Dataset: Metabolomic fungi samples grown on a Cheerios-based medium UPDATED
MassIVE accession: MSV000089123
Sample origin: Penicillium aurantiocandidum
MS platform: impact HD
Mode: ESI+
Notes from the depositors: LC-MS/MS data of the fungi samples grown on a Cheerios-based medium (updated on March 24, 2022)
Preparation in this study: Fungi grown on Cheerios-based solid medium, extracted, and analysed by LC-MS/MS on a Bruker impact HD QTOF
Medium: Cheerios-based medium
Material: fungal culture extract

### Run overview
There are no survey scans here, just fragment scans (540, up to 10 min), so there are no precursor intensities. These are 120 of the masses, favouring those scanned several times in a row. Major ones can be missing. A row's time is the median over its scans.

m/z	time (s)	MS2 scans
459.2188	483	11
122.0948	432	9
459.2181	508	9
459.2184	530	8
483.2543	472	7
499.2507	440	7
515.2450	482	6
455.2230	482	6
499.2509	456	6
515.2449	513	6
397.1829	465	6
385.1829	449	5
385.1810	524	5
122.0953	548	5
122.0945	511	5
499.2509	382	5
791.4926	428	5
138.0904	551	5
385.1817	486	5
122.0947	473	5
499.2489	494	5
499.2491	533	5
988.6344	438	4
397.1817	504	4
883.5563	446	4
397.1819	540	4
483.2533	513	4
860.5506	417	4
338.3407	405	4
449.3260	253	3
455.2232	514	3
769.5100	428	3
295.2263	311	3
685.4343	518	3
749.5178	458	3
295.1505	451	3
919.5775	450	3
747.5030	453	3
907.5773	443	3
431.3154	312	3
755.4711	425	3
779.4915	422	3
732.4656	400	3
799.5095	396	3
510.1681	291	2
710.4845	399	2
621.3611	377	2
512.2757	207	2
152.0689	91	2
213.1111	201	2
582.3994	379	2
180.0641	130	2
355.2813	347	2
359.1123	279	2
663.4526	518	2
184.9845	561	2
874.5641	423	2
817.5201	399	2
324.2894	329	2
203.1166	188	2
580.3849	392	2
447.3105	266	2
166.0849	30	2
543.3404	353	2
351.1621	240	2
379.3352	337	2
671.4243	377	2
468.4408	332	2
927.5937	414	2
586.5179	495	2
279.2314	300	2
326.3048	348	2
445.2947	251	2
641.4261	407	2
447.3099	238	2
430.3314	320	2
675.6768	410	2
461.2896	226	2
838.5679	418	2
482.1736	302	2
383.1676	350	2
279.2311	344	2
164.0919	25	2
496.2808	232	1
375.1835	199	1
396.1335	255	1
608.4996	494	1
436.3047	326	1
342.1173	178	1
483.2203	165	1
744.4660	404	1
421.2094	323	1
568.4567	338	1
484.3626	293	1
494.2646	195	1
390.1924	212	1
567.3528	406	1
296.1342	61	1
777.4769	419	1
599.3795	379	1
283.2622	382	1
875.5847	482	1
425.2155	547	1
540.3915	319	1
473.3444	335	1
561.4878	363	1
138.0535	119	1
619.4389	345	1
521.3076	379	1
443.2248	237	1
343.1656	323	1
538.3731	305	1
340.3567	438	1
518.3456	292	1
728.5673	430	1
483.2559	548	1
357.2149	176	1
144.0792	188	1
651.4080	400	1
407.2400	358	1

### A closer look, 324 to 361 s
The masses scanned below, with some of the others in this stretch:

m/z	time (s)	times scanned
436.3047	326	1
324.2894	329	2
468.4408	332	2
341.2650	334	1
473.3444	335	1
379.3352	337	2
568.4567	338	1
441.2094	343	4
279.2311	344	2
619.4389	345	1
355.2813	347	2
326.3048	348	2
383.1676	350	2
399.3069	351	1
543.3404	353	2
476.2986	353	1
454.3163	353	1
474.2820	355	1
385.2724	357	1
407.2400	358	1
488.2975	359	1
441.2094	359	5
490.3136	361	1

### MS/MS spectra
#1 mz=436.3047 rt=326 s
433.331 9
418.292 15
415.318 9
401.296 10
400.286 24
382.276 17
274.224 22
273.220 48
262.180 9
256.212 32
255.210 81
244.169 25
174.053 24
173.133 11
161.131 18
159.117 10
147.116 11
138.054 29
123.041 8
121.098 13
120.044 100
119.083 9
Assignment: The ion is C25H42NO5+. Estimated probability 0.96.
Fragment ions:
147.116: C11H15+
161.131: C12H17+
174.053: C10H8NO2+
273.220: C19H29O+
418.292: C25H40NO4+ loss of H2O

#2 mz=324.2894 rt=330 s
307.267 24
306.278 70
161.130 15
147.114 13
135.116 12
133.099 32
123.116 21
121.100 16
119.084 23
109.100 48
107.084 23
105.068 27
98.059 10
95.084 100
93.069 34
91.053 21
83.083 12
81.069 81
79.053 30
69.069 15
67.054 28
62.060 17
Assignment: C20H38NO2+; most likely C20H37NO2 as [M+H]+. No structure assigned. Estimated probability 0.98.
Fragment ions:
62.060: C2H8NO+
67.054: C5H7+
69.069: C5H9+
79.053: C6H7+
81.069: C6H9+
91.053: C7H7+
93.069: C7H9+
95.084: C7H11+
98.059: C5H8NO+
105.068: C8H9+
107.084: C8H11+
109.100: C8H13+
119.084: C9H11+
121.100: C9H13+
123.116: C9H15+
133.099: C10H13+
135.116: C10H15+
161.130: C12H17+

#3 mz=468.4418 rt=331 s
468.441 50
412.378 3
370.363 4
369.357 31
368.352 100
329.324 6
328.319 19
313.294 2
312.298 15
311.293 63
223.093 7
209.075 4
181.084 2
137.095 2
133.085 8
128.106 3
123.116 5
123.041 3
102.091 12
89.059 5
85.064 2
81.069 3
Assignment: Small ions: 133.085 C6H13O3+, 123.116 C9H15+, 102.091 C5H12NO+, 89.059 C4H9O2+. Formula: undetermined. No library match.

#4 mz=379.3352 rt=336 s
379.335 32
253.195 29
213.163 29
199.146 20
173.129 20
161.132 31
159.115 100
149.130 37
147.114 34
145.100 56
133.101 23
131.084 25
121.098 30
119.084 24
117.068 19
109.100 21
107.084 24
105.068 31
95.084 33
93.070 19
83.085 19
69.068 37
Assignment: The ion is C28H43+. Estimated probability 0.92. Class: Steroids and steroid derivatives.
Fragment ions:
83.085: C6H11+
93.070: C7H9+
95.084: C7H11+
105.068: C8H9+
107.084: C8H11+
109.100: C8H13+
119.084: C9H11+
131.084: C10H11+
145.100: C11H13+
149.130: C11H17+
159.115: C12H15+
161.132: C12H17+
199.146: C15H19+
213.163: C16H21+
379.335: C28H43+ precursor

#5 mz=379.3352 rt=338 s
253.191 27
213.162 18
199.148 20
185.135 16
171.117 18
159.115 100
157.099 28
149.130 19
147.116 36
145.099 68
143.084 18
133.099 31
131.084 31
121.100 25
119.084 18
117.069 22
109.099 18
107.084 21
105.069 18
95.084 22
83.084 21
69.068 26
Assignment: The ion is C28H43+. Estimated probability 0.92.
Fragment ions:
69.068: C5H9+
83.084: C6H11+
95.084: C7H11+
105.069: C8H9+
107.084: C8H11+
109.099: C8H13+
117.069: C9H9+
119.084: C9H11+
121.100: C9H13+
131.084: C10H11+
133.099: C10H13+
143.084: C11H11+
145.099: C11H13+
147.116: C11H15+
149.130: C11H17+
157.099: C12H13+
159.115: C12H15+
213.162: C16H21+

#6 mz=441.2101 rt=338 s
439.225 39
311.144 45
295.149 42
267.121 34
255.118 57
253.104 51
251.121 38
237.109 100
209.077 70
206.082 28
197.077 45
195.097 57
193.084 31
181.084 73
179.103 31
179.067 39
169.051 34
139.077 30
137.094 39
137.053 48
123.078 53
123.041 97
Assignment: Neutral losses: C6H10O4 to 295.149. Formula: undetermined. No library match.

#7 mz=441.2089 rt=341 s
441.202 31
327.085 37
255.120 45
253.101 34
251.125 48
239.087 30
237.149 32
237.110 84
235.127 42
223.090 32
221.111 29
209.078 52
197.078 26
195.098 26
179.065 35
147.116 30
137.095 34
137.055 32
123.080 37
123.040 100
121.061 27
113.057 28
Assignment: Small ions: 147.116 C11H15+, 137.095 C9H13O+. Formula: undetermined. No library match.

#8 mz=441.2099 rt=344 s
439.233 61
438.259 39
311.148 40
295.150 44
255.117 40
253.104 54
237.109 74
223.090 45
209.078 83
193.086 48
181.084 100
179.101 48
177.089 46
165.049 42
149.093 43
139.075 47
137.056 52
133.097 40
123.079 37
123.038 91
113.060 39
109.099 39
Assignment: Best ion formula, uncertain: C22H33O9+. A better scan would help confirm this. Some main peaks are unassigned, so the spectrum may be mixed.

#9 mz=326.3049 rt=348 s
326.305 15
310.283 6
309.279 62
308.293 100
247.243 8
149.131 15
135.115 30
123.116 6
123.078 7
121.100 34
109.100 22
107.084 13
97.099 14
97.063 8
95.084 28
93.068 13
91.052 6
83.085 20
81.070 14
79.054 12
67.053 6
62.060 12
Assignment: Tentatively the lipid NAE 18:1 (C20H39NO2, [M+H]+). Estimated probability 0.51.
Fragment ions:
62.060: C2H8NO+
67.053: C5H7+
79.054: C6H7+
81.070: C6H9+
83.085: C6H11+
91.052: C7H7+
95.084: C7H11+
97.099: C7H13+
107.084: C8H11+
109.100: C8H13+
121.100: C9H13+
123.116: C9H15+
135.115: C10H15+
149.131: C11H17+
308.293: C20H38NO+ loss of H2O
326.305: C20H40NO2+ precursor

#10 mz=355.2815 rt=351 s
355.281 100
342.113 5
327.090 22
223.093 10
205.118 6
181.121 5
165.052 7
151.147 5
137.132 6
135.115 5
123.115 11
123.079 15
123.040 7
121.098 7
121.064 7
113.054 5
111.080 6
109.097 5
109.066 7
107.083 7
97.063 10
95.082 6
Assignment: Best ion formula, uncertain: C21H39O4+. A better scan would help confirm this.

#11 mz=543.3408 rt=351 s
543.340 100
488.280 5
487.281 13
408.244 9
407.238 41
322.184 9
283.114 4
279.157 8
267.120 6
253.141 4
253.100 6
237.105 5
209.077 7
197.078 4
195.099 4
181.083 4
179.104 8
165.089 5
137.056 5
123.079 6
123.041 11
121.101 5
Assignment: Small ions: 121.101 C9H13+. Formula: undetermined. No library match.

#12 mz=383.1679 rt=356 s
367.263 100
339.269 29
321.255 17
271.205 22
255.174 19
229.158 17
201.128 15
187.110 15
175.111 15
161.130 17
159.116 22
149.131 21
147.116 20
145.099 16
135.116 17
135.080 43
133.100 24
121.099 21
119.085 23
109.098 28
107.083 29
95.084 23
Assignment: Small ions: 159.116 C12H15+, 149.131 C11H17+, 147.116 C11H15+, 145.099 C11H13+, 135.116 C10H15+, 135.080 C9H11O+, 133.100 C10H13+, 121.099 C9H13+, 119.085 C9H11+, 95.084 C7H11+. Formula: undetermined. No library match.

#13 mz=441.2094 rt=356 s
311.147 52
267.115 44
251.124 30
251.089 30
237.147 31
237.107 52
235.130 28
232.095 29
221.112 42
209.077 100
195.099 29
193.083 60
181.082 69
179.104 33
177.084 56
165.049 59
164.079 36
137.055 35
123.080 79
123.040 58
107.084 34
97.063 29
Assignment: C20H34NaO9+; most likely C20H34O9 as [M+Na]+. No structure assigned. A better scan would help confirm this. Estimated probability 0.73.
Fragment ions:
97.063: C6H9O+
107.084: C8H11+
137.055: C6H10NaO2+
179.104: C11H15O2+
181.082: C8H14NaO3+
193.083: C9H14NaO3+
195.099: C11H15O3+
221.112: C11H18NaO3+
235.130: C14H19O3+
237.107: C11H18NaO4+
237.147: C14H21O3+
311.147: C16H23O6+

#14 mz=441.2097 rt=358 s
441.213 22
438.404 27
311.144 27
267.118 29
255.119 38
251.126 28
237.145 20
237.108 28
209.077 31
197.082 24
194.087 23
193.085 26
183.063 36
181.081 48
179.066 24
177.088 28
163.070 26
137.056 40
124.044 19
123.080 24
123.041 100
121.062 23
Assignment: C20H34NaO9+; most likely C20H34O9 as [M+Na]+. No structure assigned. A better scan would help confirm this. Estimated probability 0.71.
Fragment ions:
137.056: C6H10NaO2+
163.070: C8H12NaO2+
177.088: C9H14NaO2+
179.066: C8H12NaO3+
181.081: C8H14NaO3+
183.063: C9H11O4+
193.085: C11H13O3+
237.108: C11H18NaO4+
251.126: C14H19O4+
267.118: C12H20NaO5+

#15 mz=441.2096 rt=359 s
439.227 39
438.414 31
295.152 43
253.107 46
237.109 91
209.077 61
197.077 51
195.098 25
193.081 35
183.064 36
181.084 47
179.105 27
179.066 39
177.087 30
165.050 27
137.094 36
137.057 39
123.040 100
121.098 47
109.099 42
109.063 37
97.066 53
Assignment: Best ion formula, uncertain: C22H33O9+. A better scan would help confirm this. Some main peaks are unassigned, so the spectrum may be mixed.

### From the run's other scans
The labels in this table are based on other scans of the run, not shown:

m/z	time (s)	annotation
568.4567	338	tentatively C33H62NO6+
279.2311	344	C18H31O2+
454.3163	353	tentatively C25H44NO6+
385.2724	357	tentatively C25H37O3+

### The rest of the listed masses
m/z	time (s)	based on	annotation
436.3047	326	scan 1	C25H42NO5+
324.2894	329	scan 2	probably C20H37NO2 [M+H]+
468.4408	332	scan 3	unassigned
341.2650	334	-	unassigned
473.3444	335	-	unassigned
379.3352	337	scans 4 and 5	C28H43+
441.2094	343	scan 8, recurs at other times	tentatively C22H33O9+ (the spectrum may be mixed) (perhaps background, or a peak's tail)
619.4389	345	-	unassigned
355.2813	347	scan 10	tentatively C21H39O4+
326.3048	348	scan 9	tentatively NAE 18:1, C20H39NO2 [M+H]+
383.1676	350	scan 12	unassigned
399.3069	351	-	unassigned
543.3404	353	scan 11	unassigned
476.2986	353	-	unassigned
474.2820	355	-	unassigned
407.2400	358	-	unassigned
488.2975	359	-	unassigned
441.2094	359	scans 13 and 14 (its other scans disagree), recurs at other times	probably C20H34O9 [M+Na]+ (perhaps background, or a peak's tail)
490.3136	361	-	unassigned